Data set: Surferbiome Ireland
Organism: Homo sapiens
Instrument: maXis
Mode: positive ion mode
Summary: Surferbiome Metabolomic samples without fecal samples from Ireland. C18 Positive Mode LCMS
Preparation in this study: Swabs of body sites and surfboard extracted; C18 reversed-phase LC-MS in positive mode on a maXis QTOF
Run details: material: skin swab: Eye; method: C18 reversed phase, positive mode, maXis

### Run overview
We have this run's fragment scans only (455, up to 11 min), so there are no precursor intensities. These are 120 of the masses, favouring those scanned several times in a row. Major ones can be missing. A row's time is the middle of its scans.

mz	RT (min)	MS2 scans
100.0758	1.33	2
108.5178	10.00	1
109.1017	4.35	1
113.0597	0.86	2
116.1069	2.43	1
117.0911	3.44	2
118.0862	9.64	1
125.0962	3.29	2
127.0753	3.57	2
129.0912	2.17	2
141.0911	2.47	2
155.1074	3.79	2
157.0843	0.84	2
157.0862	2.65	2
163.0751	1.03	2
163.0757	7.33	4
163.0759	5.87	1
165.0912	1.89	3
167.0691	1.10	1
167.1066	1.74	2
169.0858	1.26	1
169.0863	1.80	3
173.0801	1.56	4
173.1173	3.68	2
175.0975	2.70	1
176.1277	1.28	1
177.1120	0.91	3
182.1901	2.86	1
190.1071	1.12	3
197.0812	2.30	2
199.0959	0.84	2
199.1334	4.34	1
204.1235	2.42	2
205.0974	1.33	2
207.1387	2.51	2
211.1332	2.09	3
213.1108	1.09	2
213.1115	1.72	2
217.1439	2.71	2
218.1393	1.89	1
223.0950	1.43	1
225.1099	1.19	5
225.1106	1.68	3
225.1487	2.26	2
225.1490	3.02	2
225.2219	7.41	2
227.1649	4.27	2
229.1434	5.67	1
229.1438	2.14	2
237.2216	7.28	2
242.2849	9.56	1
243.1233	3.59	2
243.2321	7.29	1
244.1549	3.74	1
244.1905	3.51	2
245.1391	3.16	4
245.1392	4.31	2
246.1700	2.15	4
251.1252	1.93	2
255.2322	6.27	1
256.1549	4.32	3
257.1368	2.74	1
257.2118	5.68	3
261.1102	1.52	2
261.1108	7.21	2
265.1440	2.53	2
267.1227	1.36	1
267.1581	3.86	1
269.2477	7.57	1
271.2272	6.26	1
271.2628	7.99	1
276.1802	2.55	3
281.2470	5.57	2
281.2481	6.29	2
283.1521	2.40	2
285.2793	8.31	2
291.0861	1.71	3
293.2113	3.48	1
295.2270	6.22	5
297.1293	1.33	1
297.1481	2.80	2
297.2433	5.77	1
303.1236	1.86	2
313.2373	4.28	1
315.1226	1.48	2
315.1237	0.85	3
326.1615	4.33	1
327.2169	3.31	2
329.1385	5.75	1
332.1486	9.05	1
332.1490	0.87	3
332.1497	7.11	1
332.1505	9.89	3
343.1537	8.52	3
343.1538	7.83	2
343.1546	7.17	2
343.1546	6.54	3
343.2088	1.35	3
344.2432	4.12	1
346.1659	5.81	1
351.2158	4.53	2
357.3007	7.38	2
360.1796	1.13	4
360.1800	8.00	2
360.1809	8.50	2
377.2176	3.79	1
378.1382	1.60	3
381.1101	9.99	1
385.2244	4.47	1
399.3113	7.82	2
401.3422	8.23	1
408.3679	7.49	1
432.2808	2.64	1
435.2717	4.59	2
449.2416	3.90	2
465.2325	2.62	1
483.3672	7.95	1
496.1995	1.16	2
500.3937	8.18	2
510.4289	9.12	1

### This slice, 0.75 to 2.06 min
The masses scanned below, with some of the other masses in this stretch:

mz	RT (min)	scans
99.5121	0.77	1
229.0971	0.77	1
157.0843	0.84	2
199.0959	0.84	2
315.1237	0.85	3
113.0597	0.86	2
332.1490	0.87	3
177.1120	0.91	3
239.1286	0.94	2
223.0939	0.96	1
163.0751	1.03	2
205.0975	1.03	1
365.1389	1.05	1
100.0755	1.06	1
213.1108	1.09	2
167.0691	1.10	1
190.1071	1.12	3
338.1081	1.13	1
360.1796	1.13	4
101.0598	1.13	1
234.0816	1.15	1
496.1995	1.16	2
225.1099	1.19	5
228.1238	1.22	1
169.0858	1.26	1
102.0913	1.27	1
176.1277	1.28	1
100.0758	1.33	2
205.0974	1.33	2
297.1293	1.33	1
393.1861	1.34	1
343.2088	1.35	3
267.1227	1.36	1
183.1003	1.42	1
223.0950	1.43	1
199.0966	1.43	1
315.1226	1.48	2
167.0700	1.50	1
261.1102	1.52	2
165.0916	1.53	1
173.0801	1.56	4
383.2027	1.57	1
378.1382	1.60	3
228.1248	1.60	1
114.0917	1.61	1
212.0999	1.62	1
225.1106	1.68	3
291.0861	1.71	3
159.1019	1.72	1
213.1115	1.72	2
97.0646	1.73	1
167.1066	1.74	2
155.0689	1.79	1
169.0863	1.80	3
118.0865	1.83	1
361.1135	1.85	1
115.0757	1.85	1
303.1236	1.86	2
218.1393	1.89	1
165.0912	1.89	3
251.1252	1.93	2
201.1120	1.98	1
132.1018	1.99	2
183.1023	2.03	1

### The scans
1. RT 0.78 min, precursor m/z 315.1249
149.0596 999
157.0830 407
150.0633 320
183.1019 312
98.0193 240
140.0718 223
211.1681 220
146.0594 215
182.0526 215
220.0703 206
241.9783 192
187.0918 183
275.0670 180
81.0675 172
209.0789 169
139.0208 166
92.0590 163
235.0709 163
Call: Ion formula probably C18H19O5+. This scan alone may not settle the call. Some main peaks are unassigned, so the spectrum may be mixed.

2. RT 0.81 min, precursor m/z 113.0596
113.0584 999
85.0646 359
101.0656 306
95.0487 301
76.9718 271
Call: C6H9O2+; most likely C6H8O2 as [M+H]+. No structure assigned.
Structure candidates for C6H8O2 [M+H]+, most likely first:
- 2,5-Dimethylfuran-3(2H)-one, CC1=CC(=O)C(C)O1: 0.26
- 2-methylpent-2-enedial, CC(C=O)=CCC=O: 0.06
- hex-2-enedial, O=CC=CCCC=O: 0.05
- 4-oxohex-2-enal, CCC(=O)C=CC=O: 0.04
- 4-hydroxyhexa-3,5-dienal, C=CC(O)=CCC=O: 0.04
- something else: 0.55
Annotated peaks:
- 85.0646: C5H9O+ (loss of CO)
- 95.0487: C6H7O+ (loss of H2O)
- 113.0584: C6H9O2+ precursor

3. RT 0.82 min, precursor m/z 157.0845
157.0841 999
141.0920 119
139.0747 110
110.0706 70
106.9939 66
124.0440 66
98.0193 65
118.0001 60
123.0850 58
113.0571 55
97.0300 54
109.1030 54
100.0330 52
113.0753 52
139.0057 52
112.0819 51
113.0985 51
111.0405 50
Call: Ion formula probably C6H14NaO3+. This scan alone may not settle the call.

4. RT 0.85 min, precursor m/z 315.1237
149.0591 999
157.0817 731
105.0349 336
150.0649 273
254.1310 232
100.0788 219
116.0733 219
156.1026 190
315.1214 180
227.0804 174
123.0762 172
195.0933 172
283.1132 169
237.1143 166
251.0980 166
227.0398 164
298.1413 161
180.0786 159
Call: C18H19O5+; most likely C18H18O5 as [M+H]+. No structure assigned. Some main peaks are unassigned, so the spectrum may be mixed.

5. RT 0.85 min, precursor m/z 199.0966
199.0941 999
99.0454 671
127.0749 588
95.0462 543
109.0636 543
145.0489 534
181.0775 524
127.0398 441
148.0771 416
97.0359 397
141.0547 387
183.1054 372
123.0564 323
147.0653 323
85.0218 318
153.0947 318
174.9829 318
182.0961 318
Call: Small ions: 127.0398 C6H7O3+.

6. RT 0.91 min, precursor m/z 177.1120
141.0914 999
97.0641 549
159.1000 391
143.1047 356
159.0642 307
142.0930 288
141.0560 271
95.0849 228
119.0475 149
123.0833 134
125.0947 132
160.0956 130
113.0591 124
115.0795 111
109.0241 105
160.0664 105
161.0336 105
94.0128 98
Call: C8H17O4+; most likely C8H16O4 as [M+H]+. No structure assigned.

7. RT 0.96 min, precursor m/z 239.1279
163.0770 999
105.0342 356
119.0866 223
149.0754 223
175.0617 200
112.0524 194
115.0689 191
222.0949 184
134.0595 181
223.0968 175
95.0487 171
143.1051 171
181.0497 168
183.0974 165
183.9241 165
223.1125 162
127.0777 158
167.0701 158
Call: Ion formula probably C13H19O4+.

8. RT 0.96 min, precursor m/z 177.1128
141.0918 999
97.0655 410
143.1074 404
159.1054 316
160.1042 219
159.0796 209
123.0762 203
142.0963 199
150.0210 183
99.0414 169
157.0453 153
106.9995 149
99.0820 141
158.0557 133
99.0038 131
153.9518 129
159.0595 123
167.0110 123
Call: Composition C8H17O4+; not identified further. Some main peaks are unassigned, so the spectrum may be mixed.

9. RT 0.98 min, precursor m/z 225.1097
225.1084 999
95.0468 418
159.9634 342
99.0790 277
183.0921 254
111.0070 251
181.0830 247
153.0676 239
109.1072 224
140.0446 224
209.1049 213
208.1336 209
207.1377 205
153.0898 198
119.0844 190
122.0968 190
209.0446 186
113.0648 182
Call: Ion formula probably C10H18NaO4+. This scan alone may not settle the call.

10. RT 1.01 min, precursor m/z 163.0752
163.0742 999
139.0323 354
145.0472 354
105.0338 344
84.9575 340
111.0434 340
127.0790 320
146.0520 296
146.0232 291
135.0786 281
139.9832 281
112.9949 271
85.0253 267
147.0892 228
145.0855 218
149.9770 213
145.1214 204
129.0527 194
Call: Composition C10H11O2+; not identified further. This scan alone may not settle the call.

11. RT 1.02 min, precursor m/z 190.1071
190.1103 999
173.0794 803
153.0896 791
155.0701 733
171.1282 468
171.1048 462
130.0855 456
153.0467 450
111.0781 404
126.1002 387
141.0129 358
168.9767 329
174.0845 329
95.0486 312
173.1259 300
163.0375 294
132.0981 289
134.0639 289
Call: Losses from the precursor: NH3 to 173.0794, H2O + NH3 to 155.0701, C2H4O2 to 130.0855.

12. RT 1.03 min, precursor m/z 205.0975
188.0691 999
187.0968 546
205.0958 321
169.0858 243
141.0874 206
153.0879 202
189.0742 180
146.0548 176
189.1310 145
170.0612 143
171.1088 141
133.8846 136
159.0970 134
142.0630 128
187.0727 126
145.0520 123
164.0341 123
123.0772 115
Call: Composition C11H13N2O2+; not identified further. Some main peaks are unassigned, so the spectrum may be mixed.

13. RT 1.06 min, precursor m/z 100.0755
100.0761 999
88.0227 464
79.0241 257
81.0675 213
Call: Ion formula probably C5H10NO+. This scan alone may not settle the call.

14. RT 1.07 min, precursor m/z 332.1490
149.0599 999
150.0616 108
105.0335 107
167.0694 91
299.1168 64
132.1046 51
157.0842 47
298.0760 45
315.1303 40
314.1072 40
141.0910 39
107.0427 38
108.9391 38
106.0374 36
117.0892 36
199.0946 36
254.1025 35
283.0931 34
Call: This mass peaks at the same time as that of scan 4, and the two masses fit one molecule, C18H18O5, as [M+H]+ there and [M+NH4]+ here. That would make the ion C18H22NO5+.
Annotated peaks:
- 105.0335: C7H5O+
- 149.0599: C9H9O2+ (loss of C9H13NO3)
- 167.0694: C9H11O3+ (loss of C9H11NO2)

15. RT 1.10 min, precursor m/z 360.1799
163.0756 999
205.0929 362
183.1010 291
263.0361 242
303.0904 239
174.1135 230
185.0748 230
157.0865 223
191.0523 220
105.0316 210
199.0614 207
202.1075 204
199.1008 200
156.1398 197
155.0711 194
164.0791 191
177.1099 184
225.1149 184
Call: Ion formula probably C20H26NO5+. This scan alone may not settle the call. Some main peaks are unassigned, so the spectrum may be mixed.

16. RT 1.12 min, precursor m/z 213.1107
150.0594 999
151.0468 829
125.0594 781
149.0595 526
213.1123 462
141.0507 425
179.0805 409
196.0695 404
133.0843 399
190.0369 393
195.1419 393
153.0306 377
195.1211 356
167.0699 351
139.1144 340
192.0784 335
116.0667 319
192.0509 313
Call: No confident match or formula.

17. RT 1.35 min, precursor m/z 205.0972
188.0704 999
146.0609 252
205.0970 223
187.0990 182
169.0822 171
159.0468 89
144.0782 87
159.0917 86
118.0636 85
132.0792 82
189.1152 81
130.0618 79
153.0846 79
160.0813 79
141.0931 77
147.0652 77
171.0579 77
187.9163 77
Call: C11H13N2O2+; most likely C11H12N2O2 as [M+H]+. No structure assigned.
Structure candidates for C11H12N2O2 [M+H]+, most likely first:
- 2-(1H-indol-3-ylmethylamino)acetic acid, O=C(O)CNCc1c[nH]c2ccccc12: 0.43
- Tryptophan, NC(Cc1c[nH]c2ccccc12)C(=O)O: 0.10
- something else: 0.47
Annotated peaks:
- 146.0609: C9H8NO+ (loss of C2H5NO)
- 159.0917: C10H11N2+ (loss of CH2O2)
- 188.0704: C11H10NO2+ (loss of NH3)
- 205.0970: C11H13N2O2+ precursor

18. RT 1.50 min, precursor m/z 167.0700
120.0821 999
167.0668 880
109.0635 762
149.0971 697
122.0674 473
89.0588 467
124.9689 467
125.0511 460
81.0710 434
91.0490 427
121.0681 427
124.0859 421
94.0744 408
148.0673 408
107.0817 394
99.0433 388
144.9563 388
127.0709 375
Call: Small ions: 89.0588 C4H9O2+. Possible markers: 89.0588 (polyethylene glycol unit).

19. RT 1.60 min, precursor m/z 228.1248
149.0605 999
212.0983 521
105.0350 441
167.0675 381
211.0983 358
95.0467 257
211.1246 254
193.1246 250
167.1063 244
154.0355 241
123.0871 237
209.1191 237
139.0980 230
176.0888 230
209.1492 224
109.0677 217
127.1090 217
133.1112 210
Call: Composition C11H18NO4+; not identified further. This scan alone may not settle the call. Some main peaks are unassigned, so the spectrum may be mixed.

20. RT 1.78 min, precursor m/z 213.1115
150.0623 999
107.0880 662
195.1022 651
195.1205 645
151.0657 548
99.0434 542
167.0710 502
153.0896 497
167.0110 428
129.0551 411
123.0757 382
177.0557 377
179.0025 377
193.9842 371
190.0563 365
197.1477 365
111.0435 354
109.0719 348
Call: Ion formula probably C11H17O4+. This scan alone may not settle the call. Some main peaks are unassigned, so the spectrum may be mixed.

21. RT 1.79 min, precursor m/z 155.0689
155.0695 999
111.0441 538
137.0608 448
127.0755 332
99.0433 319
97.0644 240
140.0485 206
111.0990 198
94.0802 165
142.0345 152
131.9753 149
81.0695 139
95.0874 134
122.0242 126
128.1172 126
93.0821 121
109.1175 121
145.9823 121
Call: Small ions: 81.0695 C6H9+.

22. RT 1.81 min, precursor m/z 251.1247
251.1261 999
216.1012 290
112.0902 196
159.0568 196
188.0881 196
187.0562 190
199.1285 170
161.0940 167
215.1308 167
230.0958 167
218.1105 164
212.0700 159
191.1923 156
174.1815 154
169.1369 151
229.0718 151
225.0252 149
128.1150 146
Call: Ion formula probably C12H20NaO4+. This scan alone may not settle the call. Some main peaks are unassigned, so the spectrum may be mixed.

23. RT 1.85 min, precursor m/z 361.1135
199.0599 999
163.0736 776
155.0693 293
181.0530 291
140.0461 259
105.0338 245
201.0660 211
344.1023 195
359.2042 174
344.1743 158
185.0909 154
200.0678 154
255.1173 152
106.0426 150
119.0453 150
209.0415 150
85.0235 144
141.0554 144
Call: Ion formula probably C15H21O10+. Some main peaks are unassigned, so the spectrum may be mixed.

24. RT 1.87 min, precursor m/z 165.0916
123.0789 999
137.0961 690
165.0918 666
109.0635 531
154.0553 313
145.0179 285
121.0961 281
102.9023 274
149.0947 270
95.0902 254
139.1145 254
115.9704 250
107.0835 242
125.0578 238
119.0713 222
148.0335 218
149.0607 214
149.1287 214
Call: C10H13O2+; most likely C10H12O2 as [M+H]+. No structure assigned. Some main peaks are unassigned, so the spectrum may be mixed.

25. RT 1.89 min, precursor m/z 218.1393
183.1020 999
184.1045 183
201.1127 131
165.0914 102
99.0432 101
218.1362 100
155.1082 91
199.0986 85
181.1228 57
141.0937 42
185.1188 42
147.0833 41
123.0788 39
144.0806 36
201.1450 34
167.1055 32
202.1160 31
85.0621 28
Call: Composition C10H20NO4+; not identified further. This scan alone may not settle the call.
Annotated peaks:
- 99.0432: C5H7O2+ (loss of C5H13NO2)
- 165.0914: C10H13O2+ (loss of 2 H2O + NH3)
- 183.1020: C10H15O3+ (loss of H2O + NH3)
- 201.1127: C10H17O4+ (loss of NH3)
- 218.1362: C10H20NO4+ precursor

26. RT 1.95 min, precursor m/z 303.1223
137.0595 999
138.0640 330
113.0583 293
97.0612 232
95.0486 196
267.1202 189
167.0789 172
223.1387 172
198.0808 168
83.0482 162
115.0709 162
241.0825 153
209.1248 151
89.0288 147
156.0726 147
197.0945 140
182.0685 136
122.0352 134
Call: Composition C17H19O5+; not identified further. This scan alone may not settle the call. Some main peaks are unassigned, so the spectrum may be mixed.

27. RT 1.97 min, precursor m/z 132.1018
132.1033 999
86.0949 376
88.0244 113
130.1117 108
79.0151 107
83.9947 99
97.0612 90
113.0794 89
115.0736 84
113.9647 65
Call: Composition C6H14NO2+; not identified further.

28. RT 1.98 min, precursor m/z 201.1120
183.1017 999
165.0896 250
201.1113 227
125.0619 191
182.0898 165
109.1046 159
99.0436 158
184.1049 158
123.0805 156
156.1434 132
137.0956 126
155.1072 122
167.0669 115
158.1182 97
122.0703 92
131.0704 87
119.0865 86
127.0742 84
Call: Composition C10H17O4+; not identified further.
Annotated peaks:
- 99.0436: C5H7O2+ (loss of C5H10O2)
- 119.0865: C9H11+
- 123.0805: C8H11O+ (loss of C2H6O3)
- 131.0704: C6H11O3+ (loss of C4H6O)
- 137.0956: C9H13O+ (loss of CH2O2 + H2O)
- 155.1072: C9H15O2+ (loss of CH2O2)
- 183.1017: C10H15O3+ (loss of H2O)
- 201.1113: C10H17O4+ precursor

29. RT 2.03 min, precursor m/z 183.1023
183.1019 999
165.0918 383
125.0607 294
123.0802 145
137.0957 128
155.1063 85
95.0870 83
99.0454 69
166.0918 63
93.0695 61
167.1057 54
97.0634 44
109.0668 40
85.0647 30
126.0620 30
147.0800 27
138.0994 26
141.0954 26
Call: Composition C10H15O3+; not identified further.
Annotated peaks:
- 85.0647: C5H9O+ (loss of C5H6O2)
- 93.0695: C7H9+ (loss of C3H6O3)
- 123.0802: C8H11O+ (loss of C2H4O2)
- 125.0607: C7H9O2+ (loss of C3H6O)
- 137.0957: C9H13O+ (loss of CH2O2)
- 147.0800: C10H11O+ (loss of 2 H2O)
- 155.1063: C9H15O2+ (loss of CO)
- 165.0918: C10H13O2+ (loss of H2O)
- 183.1019: C10H15O3+ precursor

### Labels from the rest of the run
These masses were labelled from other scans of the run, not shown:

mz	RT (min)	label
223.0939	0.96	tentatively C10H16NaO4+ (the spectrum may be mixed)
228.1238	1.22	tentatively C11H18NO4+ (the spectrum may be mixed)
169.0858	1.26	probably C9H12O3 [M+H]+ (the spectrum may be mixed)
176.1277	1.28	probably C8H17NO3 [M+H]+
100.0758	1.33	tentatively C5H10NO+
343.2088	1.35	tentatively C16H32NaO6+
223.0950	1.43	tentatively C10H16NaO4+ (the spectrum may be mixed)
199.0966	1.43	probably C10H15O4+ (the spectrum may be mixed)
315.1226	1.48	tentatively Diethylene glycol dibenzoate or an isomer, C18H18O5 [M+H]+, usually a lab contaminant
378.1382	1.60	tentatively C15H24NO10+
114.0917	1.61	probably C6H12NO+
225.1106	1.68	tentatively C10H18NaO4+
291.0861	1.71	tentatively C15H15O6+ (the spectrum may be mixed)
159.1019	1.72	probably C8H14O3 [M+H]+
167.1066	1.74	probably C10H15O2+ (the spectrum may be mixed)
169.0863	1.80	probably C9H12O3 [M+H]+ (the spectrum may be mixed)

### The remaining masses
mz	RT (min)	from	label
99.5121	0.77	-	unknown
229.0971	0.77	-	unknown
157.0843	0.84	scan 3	tentatively C6H14NaO3+
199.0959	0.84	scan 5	unknown
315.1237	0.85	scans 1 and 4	probably C18H18O5 [M+H]+ (the spectrum may be mixed)
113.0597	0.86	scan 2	probably C6H8O2 [M+H]+
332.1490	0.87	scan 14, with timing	probably [M+NH4]+ of the molecule that gives 315.1237 (C18H18O5)
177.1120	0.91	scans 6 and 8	probably C8H16O4 [M+H]+
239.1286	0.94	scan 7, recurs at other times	tentatively C13H19O4+ (perhaps background, or a peak's tail)
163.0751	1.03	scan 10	probably C10H11O2+
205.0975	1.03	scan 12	probably C11H13N2O2+ (the spectrum may be mixed)
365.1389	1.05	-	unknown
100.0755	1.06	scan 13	tentatively C5H10NO+
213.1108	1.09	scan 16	unknown
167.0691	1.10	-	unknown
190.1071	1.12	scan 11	unknown
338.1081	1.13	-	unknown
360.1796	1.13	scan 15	tentatively C20H26NO5+ (the spectrum may be mixed)
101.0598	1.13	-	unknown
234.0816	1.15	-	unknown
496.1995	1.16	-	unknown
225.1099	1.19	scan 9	tentatively C10H18NaO4+
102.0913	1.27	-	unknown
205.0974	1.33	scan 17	probably C11H12N2O2 [M+H]+
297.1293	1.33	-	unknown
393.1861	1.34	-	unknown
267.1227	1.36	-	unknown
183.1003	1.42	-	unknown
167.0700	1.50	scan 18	unknown
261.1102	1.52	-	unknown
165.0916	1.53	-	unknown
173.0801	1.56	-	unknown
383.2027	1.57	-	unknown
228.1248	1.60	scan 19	probably C11H18NO4+ (the spectrum may be mixed)
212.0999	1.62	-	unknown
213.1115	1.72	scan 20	tentatively C11H17O4+ (the spectrum may be mixed)
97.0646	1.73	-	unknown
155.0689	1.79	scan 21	unknown
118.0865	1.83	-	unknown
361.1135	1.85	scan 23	tentatively C15H21O10+ (the spectrum may be mixed)
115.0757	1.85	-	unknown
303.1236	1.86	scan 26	probably C17H19O5+ (the spectrum may be mixed)
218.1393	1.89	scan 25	probably C10H20NO4+
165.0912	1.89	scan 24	probably C10H12O2 [M+H]+ (the spectrum may be mixed)
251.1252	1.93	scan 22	tentatively C12H20NaO4+ (the spectrum may be mixed)
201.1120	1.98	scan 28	C10H17O4+
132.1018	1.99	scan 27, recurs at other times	probably C6H14NO2+ (perhaps background, or a peak's tail)
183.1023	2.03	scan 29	C10H15O3+

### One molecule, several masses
- At 0.85 min, 2 masses probably come from one molecule, C18H18O5: 315.1237 [M+H]+ and 332.1490 [M+NH4]+.